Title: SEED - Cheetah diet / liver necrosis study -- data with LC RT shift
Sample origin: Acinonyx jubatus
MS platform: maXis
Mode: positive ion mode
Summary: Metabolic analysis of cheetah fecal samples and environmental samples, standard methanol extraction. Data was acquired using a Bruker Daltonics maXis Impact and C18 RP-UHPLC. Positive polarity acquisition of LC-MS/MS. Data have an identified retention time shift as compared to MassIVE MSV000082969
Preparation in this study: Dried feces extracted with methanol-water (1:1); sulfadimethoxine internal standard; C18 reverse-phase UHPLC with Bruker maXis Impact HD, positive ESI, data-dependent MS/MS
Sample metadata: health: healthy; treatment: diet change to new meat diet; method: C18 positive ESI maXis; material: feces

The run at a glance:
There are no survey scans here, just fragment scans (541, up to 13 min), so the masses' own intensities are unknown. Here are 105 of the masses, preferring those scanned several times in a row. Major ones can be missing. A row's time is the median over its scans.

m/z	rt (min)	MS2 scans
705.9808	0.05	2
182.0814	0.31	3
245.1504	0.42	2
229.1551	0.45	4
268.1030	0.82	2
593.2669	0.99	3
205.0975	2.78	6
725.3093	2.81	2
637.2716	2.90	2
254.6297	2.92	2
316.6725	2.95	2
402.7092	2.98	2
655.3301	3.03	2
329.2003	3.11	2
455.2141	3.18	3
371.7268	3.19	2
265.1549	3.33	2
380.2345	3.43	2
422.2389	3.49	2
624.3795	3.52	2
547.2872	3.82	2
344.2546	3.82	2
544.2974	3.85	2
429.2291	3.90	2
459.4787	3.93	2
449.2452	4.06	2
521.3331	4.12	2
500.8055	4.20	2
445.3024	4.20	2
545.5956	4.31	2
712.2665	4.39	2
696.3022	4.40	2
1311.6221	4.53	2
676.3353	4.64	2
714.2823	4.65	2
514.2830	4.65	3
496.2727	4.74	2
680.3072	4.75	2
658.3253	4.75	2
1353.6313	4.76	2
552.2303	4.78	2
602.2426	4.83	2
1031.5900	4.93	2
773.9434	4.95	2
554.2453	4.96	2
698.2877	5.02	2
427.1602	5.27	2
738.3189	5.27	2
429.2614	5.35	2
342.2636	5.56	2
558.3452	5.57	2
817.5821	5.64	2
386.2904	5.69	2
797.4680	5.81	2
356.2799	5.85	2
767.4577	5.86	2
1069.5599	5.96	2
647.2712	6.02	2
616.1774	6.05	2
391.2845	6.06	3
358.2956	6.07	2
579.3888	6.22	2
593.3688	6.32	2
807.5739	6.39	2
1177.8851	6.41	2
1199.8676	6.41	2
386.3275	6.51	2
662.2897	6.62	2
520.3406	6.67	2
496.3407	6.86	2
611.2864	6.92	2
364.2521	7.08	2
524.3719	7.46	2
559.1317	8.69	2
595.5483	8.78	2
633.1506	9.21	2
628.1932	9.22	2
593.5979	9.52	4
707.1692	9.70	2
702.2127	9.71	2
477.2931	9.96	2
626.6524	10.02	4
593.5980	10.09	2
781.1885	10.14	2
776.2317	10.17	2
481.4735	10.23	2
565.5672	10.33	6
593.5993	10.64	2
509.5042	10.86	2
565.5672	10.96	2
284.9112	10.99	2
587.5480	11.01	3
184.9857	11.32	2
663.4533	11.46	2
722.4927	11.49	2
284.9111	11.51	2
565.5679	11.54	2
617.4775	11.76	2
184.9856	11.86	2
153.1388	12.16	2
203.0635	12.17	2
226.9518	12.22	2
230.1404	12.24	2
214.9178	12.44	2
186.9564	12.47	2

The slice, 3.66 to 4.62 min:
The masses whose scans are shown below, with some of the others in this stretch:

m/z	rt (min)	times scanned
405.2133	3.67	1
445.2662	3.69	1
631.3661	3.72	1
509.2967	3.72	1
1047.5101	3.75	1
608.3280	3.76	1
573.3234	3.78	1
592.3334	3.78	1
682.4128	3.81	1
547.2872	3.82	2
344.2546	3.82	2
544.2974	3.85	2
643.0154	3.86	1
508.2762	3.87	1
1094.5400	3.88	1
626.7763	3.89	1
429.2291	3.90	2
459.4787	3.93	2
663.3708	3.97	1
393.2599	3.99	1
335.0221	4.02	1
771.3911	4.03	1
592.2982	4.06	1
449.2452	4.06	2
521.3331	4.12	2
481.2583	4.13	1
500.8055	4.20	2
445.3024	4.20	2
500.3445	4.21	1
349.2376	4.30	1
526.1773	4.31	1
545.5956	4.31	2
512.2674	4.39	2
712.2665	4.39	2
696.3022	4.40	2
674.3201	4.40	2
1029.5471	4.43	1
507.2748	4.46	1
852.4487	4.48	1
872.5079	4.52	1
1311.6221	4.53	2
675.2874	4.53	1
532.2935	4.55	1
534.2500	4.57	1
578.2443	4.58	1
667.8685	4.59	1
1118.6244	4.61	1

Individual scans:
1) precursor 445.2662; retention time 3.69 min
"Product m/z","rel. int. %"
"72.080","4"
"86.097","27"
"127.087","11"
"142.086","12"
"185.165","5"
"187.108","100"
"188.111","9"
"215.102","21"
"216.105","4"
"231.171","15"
Likely formula C20H36N4O7 ([M+H]+, ion C20H37N4O7+). Confidence 0.99. Likely class: Polypeptides.
Possible structures for C20H36N4O7 [M+H]+ (probability):
CC(C)CC(NC(=O)C(NC(=O)C(N)CC(=O)O)C(C)C)C(=O)NC(C(=O)O)C(C)C (in silico), p=16%
CCC(C)C(NC(=O)C(NC(=O)C(N)CC(=O)O)C(C)C)C(=O)NC(C(=O)O)C(C)C (in silico), p=5%
none of these, p=79%
Assigned peaks:
86.097 C5H12N+
127.087 C6H11N2O+
142.086 C7H12NO2+
185.165 C10H21N2O+
187.108 C8H15N2O3+
215.102 C9H15N2O4+
231.171 C11H23N2O3+

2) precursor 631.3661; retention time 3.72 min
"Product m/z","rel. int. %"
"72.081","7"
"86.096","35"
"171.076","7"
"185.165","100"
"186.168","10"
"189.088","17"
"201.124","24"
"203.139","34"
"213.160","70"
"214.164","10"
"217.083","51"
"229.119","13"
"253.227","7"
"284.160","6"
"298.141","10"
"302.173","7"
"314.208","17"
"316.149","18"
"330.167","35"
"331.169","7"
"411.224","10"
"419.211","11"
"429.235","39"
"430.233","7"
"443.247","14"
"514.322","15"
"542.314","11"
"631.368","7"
Likely formula C28H50N6O10 ([M+H]+, ion C28H51N6O10+). Confidence 0.99. Likely class: Carboxylic acids and derivatives.
Assigned peaks:
72.081 C4H10N+
86.096 C5H12N+
171.076 C7H11N2O3+
185.165 C10H21N2O+
201.124 C9H17N2O3+
203.139 C9H19N2O3+
213.160 C11H21N2O2+
253.227 C15H29N2O+
284.160 C13H22N3O4+
314.208 C15H28N3O4+
330.167 C14H24N3O6+
429.235 C19H33N4O7+
443.247 C15H35N6O9+
514.322 C24H44N5O7+
631.368 C28H51N6O10+ precursor

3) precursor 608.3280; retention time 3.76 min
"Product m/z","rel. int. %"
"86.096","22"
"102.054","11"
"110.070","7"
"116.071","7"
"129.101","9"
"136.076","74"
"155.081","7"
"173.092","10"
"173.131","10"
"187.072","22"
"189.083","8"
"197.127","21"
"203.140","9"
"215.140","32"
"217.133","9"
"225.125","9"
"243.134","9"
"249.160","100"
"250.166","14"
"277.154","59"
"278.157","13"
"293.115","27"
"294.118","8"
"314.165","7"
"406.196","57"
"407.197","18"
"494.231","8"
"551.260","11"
Low-mass fragments fit 173.092 C7H13N2O3+, 116.071 C5H10NO2+, 110.070 C5H8N3+, 102.054 C4H8NO2+, 86.096 C5H12N+.

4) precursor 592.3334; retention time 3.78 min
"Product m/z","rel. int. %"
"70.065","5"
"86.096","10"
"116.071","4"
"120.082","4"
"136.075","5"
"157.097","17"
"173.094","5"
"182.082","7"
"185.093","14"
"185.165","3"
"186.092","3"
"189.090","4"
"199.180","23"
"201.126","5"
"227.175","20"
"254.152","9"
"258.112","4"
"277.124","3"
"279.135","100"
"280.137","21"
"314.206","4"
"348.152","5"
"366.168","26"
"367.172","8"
Likely formula C29H45N5O8 ([M+H]+, ion C29H46N5O8+). Confidence 0.98. Likely class: Polypeptides.
Possible structures for C29H45N5O8 [M+H]+ (probability):
CCC(C)C(N)C(=O)NC(C(=O)NC(CO)C(=O)N1CCCC1C(=O)NC(Cc1ccc(O)cc1)C(=O)O)C(C)CC (in silico), p=5%
CC(C)CC(N)C(=O)NC(CC(C)C)C(=O)NC(CO)C(=O)N1CCCC1C(=O)NC(Cc1ccc(O)cc1)C(=O)O (in silico), p=4%
CCC(C)C(NC(=O)C(N)CC(C)C)C(=O)NC(CO)C(=O)N1CCCC1C(=O)NC(Cc1ccc(O)cc1)C(=O)O (in silico), p=3%
none of these, p=88%
Assigned peaks:
70.065 C4H8N+
86.096 C5H12N+
136.075 C8H10NO+
157.097 C7H13N2O2+
182.082 C9H12NO3+
199.180 C11H23N2O+
227.175 C12H23N2O2+
258.112 C15H16NO3+
279.135 C14H19N2O4+
348.152 C12H22N5O7+

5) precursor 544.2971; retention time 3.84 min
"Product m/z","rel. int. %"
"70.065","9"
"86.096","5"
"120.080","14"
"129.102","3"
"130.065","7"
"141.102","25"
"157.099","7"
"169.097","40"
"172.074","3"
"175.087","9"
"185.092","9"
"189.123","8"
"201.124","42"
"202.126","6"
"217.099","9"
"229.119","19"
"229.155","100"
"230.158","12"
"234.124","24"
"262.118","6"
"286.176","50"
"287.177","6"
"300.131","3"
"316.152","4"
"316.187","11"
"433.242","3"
Likely formula C24H41N5O9 ([M+H]+, ion C24H42N5O9+). Confidence 0.81.
Assigned peaks:
70.065 C4H8N+
86.096 C5H12N+
120.080 C8H10N+
130.065 C9H8N+
141.102 C7H13N2O+
169.097 C8H13N2O2+
175.087 C10H11N2O+
185.092 C8H13N2O3+
189.123 C8H17N2O3+
201.124 C9H17N2O3+
229.119 C10H17N2O4+
229.155 C11H21N2O3+
234.124 C12H16N3O2+
262.118 C13H16N3O3+
286.176 C13H24N3O4+
316.187 C14H26N3O5+

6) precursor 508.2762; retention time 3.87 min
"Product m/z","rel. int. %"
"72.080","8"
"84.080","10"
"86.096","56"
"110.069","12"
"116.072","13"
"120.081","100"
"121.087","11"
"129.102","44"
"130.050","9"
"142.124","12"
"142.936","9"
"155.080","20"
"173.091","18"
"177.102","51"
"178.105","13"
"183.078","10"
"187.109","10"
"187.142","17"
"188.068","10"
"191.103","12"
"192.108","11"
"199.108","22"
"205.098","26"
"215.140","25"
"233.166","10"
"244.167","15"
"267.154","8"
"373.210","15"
Likely formula C24H37N5O7 ([M+H]+, ion C24H38N5O7+). Confidence 0.92.
Assigned peaks:
72.080 C4H10N+
84.080 C5H10N+
86.096 C5H12N+
116.072 C5H10NO2+
120.081 C8H10N+
129.102 C6H13N2O+
130.050 C5H8NO3+
155.080 C5H9N5O+•
173.091 C7H13N2O3+
177.102 C10H13N2O+
187.109 C8H15N2O3+
191.103 C7H15N2O4+
199.108 C9H15N2O3+
205.098 C11H13N2O2+

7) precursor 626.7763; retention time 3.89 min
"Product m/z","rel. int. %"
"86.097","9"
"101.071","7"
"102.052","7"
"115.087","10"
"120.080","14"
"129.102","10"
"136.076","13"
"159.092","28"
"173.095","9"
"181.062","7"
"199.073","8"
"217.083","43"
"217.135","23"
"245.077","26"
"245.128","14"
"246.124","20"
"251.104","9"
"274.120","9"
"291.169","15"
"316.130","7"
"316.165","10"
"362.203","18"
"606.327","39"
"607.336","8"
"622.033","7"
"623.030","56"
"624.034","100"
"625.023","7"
Low-mass fragments fit 115.087 C5H11N2O+, 101.071 C4H9N2O+, 86.097 C5H12N+.

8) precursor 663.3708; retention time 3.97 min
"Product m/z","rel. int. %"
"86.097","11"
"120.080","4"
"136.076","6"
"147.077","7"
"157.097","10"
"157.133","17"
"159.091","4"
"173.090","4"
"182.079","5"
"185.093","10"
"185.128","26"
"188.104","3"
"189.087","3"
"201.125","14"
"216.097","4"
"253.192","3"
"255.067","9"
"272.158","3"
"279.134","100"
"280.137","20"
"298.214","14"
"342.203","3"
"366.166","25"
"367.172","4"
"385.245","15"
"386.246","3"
Likely formula C32H50N6O9 ([M+H]+, ion C32H51N6O9+). Confidence 0.93. Likely class: Polypeptides.
Assigned peaks:
86.097 C5H12N+
136.076 C8H10NO+
147.077 C5H11N2O3+
157.097 C7H13N2O2+
157.133 C8H17N2O+
159.091 C10H11N2+
185.093 C8H13N2O3+
185.128 C9H17N2O2+
298.214 C15H28N3O3+
366.166 C17H24N3O6+

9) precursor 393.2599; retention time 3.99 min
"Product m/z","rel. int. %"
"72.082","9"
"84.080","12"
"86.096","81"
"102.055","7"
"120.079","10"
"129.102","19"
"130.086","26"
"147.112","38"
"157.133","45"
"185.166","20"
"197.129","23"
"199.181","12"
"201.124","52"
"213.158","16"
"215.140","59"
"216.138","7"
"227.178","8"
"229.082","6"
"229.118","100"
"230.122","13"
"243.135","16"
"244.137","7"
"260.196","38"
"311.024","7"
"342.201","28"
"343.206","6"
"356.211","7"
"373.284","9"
Low-mass fragments fit 129.102 C6H13N2O+, 102.055 C4H8NO2+, 86.096 C5H12N+, 72.082 C4H10N+. Tentative formulas, best first: C18H37N2O7+, score 0.09.

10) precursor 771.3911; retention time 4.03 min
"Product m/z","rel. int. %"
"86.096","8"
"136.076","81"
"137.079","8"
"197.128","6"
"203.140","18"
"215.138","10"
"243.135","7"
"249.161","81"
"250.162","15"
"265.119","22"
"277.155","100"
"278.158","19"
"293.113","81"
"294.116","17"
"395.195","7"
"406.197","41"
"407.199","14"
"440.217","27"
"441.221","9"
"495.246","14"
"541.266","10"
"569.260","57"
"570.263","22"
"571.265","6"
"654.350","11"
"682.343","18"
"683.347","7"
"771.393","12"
[M+H]+ of C38H54N6O11; a weak lead is CCC(C)C(NC(=O)C(CCC(=O)O)NC(=O)C(Cc1ccc(O)cc1)NC(=O)C(CC(C)C)NC(=O)C(N)Cc1ccc(O)cc1)C(=O)NC(C)C(=O)O or something close to it. Confidence 0.52.
Possible structures for C38H54N6O11 [M+H]+ (probability):
CCC(C)C(NC(=O)C(CCC(=O)O)NC(=O)C(Cc1ccc(O)cc1)NC(=O)C(CC(C)C)NC(=O)C(N)Cc1ccc(O)cc1)C(=O)NC(C)C(=O)O, p=40%
CCC(C)C(NC(=O)C(N)Cc1ccc(O)cc1)C(=O)NC(Cc1ccc(O)cc1)C(=O)NC(CCC(=O)O)C(=O)NC(C(=O)NC(C)C(=O)O)C(C)CC (in silico), p=4%
none of these, p=56%
Assigned peaks:
86.096 C5H12N+
136.076 C8H10NO+
197.128 C10H17N2O2+
203.140 C9H19N2O3+
249.161 C14H21N2O2+
277.155 C15H21N2O3+
406.197 C20H28N3O6+
440.217 C24H30N3O5+
495.246 C23H35N4O8+
569.260 C29H37N4O8+
654.350 C34H48N5O8+
682.343 C35H48N5O9+ (loss of C3H7NO2)
771.393 C38H55N6O11+ precursor

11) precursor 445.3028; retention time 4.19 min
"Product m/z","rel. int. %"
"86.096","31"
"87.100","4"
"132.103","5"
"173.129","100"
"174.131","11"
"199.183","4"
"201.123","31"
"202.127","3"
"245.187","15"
Likely formula C21H40N4O6 ([M+H]+, ion C21H41N4O6+). Confidence 0.97.
Assigned peaks:
86.096 C5H12N+
173.129 C8H17N2O2+
201.123 C9H17N2O3+
245.187 C12H25N2O3+

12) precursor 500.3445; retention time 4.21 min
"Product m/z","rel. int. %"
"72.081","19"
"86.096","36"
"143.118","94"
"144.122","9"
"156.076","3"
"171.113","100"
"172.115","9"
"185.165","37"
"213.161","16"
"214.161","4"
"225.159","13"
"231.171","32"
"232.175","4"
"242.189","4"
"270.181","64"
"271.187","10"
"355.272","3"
Likely formula C24H45N5O6 ([M+H]+, ion C24H46N5O6+). Confidence 0.96. Likely class: Polypeptides.
Assigned peaks:
72.081 C4H10N+
86.096 C5H12N+
143.118 C7H15N2O+
171.113 C8H15N2O2+
185.165 C10H21N2O+
225.159 C12H21N2O2+
231.171 C11H23N2O3+
270.181 C13H24N3O3+

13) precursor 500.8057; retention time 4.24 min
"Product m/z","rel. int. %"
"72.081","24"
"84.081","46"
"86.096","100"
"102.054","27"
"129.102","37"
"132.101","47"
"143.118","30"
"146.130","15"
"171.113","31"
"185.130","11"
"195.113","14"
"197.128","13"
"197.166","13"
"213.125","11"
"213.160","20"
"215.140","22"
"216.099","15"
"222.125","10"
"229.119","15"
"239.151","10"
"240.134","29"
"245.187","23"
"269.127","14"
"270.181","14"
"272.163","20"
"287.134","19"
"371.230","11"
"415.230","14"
Low-mass fragments fit 143.118 C7H15N2O+, 102.054 C4H8NO2+, 86.096 C5H12N+, 84.081 C5H10N+, 72.081 C4H10N+.

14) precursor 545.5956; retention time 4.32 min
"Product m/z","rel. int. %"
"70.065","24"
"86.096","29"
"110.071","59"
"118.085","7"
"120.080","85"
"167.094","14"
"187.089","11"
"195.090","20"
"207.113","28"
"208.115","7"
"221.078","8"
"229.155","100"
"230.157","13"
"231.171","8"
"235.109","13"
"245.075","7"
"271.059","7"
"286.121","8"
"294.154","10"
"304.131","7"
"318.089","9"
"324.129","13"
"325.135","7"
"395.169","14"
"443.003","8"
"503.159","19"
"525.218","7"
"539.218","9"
Low-mass fragments fit 120.080 C8H10N+, 110.071 C5H8N3+, 86.096 C5H12N+, 70.065 C4H8N+.

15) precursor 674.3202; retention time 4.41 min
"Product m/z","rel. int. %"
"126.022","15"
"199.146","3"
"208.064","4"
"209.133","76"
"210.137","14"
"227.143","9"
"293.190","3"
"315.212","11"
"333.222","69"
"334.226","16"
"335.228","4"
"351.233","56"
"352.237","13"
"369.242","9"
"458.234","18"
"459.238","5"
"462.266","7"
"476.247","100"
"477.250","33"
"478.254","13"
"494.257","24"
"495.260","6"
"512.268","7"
Best ion formula, uncertain: C32H52NO12S+. Confidence 0.59.
Possible structures for C32H51NO12S [M+H]+ (probability):
CC(CCC(=O)NCCS(=O)(=O)O)C1CCC2C3C(O)CC4=CC(=O)CCC4(C)C3CC(OC3OC(CO)C(O)C(O)C3O)C12C (in silico), p=8%
CC(CCC(=O)NCCS(=O)(=O)O)C1CCC2C3C(OC4OC(CO)C(O)C(O)C4O)CC4=CC(=O)CCC4(C)C3CC(O)C12C (in silico), p=4%
none of these, p=88%
Assigned peaks:
126.022 C2H8NO3S+
209.133 C16H17+
227.143 C16H19O+
315.212 C24H27+
333.222 C24H29O+
351.233 C24H31O2+
369.242 C24H33O3+
494.257 C26H40NO6S+
512.268 C26H42NO7S+

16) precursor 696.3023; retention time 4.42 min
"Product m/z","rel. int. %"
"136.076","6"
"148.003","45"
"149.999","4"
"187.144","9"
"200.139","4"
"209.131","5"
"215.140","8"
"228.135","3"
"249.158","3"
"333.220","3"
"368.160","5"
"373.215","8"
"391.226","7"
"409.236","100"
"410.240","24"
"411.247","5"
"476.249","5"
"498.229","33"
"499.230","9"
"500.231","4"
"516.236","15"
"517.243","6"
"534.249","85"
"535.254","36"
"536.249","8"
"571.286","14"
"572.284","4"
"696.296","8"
Best ion formula, uncertain: C32H51NNaO12S+. Confidence 0.69.
Possible structures for C32H51NO12S [M+Na]+ (probability):
CC(CCC(=O)NCCS(=O)(=O)O)C1CCC2C3C(O)CC4=CC(=O)CCC4(C)C3CC(OC3OC(CO)C(O)C(O)C3O)C12C (in silico), p=12%
CC(CCC(=O)NCCS(=O)(=O)O)C1CCC2C3C(OC4OC(CO)C(O)C(O)C4O)CC4=CC(=O)CCC4(C)C3CC(O)C12C (in silico), p=3%
none of these, p=85%
Assigned peaks:
136.076 C8H10NO+
215.140 C13H20NaO+
409.236 C24H34NaO4+
534.249 C26H41NNaO7S+
571.286 C30H44NaO9+
696.296 C32H51NNaO12S+ precursor

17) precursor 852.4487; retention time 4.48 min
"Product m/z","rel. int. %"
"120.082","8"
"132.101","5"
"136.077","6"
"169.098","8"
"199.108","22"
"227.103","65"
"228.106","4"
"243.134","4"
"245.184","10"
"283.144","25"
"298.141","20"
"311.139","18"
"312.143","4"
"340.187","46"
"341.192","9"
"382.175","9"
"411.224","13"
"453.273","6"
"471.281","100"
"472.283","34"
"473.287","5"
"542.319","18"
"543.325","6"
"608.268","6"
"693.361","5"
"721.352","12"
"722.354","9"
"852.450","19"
Best ion formula, uncertain: C43H62N7O11+. Confidence 0.69.
Assigned peaks:
120.082 C8H10N+
169.098 C8H13N2O2+
199.108 C9H15N2O3+
227.103 C10H15N2O4+
283.144 C17H19N2O2+
311.139 C18H19N2O3+
542.319 C25H44N5O8+
608.268 C26H38N7O10+
721.352 C37H49N6O9+
852.450 C43H62N7O11+ precursor

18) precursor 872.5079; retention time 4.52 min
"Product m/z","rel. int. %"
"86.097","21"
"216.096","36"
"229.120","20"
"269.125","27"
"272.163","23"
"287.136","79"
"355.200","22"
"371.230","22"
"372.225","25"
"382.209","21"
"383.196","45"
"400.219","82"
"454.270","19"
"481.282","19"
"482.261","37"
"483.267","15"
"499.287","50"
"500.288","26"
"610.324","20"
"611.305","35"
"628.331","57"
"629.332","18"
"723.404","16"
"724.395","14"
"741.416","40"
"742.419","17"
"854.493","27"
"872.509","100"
Low-mass fragments fit 86.097 C5H12N+.

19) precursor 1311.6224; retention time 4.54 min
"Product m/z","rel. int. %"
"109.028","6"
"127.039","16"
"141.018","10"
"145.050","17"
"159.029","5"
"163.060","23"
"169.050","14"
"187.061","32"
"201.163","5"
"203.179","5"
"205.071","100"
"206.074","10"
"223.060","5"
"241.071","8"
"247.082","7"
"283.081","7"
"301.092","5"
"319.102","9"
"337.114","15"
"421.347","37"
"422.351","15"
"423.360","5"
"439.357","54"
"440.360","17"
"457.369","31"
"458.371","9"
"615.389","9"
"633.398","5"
The ion is C61H99O30+. Confidence 0.98. Likely class: Organooxygen compounds.
Assigned peaks:
109.028 C6H5O2+
127.039 C6H7O3+
141.018 C6H5O4+
145.050 C6H9O4+
159.029 C6H7O5+
163.060 C6H11O5+
169.050 C8H9O4+
187.061 C8H11O5+
201.163 C15H21+
203.179 C15H23+
205.071 C8H13O6+
223.060 C11H11O5+
241.071 C11H13O6+
247.082 C10H15O7+
283.081 C13H15O7+
301.092 C13H17O8+
319.102 C13H19O9+
337.114 C13H21O10+
421.347 C30H45O+
423.360 C30H47O+
439.357 C30H47O2+
457.369 C30H49O3+

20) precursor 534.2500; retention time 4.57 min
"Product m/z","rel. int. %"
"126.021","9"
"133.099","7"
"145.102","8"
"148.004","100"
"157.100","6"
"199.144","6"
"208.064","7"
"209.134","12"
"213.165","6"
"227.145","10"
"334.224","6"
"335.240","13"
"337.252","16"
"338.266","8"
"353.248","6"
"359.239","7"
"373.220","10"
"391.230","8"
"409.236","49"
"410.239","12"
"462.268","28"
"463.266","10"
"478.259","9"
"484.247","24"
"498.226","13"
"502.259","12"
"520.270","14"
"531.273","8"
The ion is C26H41NNaO7S+. Confidence 0.91. Likely class: Steroids and steroid derivatives.
Assigned peaks:
145.102 C11H13+
148.004 C2H7NNaO3S+
208.064 C7H14NO4S+
209.134 C11H22NaS+
227.145 C11H24NaOS+
334.224 C16H32NO6+
338.266 C18H37NNaO3+
463.266 C24H40NaO7+ (loss of C2HNS)
478.259 C24H41NNaO5S+ (loss of C2O2)

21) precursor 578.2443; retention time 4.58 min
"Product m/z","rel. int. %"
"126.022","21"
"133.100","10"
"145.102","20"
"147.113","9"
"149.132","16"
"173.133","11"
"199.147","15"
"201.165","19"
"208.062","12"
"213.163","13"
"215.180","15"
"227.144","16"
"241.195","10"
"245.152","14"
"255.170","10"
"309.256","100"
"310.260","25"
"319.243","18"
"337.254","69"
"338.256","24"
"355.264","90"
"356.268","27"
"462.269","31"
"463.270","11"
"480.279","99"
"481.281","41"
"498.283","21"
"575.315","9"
Likely formula C26H43NO9S2 ([M+H]+, ion C26H44NO9S2+). Confidence 0.90. Likely class: Steroids and steroid derivatives.
Possible structures for C26H43NO9S2 [M+H]+ (probability):
CC(CCC(=O)NCCS(=O)(=O)O)C1CCC2C3CCC4CC(OS(=O)(=O)O)CCC4(C)C3CC(=O)C12C (in silico), p=15%
none of these, p=85%
Assigned peaks:
126.022 C2H8NO3S+
145.102 C11H13+
149.132 C11H17+
173.133 C13H17+
201.165 C15H21+
213.163 C16H21+
215.180 C16H23+
227.144 C16H19O+
241.195 C18H25+
245.152 C16H21O2+
309.256 C23H33+
319.243 C24H31+
337.254 C24H33O+
355.264 C24H35O2+
480.279 C26H42NO5S+ (loss of H2O4S)
498.283 C26H42O9+•

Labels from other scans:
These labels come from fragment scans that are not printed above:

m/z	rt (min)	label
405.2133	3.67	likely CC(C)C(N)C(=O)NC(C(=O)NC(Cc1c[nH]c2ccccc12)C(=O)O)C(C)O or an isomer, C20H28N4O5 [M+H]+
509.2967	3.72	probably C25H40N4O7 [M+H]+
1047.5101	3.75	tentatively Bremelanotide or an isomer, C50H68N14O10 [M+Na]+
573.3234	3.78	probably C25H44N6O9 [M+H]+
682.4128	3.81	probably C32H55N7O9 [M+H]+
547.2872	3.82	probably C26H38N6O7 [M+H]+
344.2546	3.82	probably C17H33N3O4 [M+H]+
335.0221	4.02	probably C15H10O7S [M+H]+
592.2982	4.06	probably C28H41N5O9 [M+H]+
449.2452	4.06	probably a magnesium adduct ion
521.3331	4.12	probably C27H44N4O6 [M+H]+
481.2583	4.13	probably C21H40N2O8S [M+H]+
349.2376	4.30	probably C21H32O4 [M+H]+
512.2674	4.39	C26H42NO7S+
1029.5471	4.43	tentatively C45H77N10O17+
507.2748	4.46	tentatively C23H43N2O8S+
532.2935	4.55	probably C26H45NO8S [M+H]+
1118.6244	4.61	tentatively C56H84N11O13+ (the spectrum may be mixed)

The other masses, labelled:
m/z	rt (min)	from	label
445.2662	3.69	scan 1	probably C20H36N4O7 [M+H]+
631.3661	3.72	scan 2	probably C28H50N6O10 [M+H]+
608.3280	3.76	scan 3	unknown
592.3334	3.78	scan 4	probably C29H45N5O8 [M+H]+
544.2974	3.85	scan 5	probably C24H41N5O9 [M+H]+
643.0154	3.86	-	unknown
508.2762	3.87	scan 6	probably C24H37N5O7 [M+H]+
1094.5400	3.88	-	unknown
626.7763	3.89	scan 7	unknown
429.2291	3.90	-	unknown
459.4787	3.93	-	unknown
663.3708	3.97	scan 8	probably C32H50N6O9 [M+H]+
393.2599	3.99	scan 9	unknown
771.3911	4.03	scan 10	tentatively CCC(C)C(NC(=O)C(CCC(=O)O)NC(=O)C(Cc1ccc(O)cc1)NC(=O)C(CC(C)C)NC(=O)C(N)Cc1ccc(O)cc1)C(=O)NC(C)C(=O)O or an isomer, C38H54N6O11 [M+H]+
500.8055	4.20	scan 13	unknown
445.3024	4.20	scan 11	probably C21H40N4O6 [M+H]+
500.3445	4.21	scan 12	probably C24H45N5O6 [M+H]+
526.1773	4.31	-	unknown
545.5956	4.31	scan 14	unknown
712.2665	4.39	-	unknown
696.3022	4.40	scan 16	tentatively C32H51NNaO12S+
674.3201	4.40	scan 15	tentatively C32H52NO12S+
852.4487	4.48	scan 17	tentatively C43H62N7O11+
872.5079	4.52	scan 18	unknown
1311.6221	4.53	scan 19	C61H99O30+
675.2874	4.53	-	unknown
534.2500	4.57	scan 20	C26H41NNaO7S+
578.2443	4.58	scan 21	probably C26H43NO9S2 [M+H]+
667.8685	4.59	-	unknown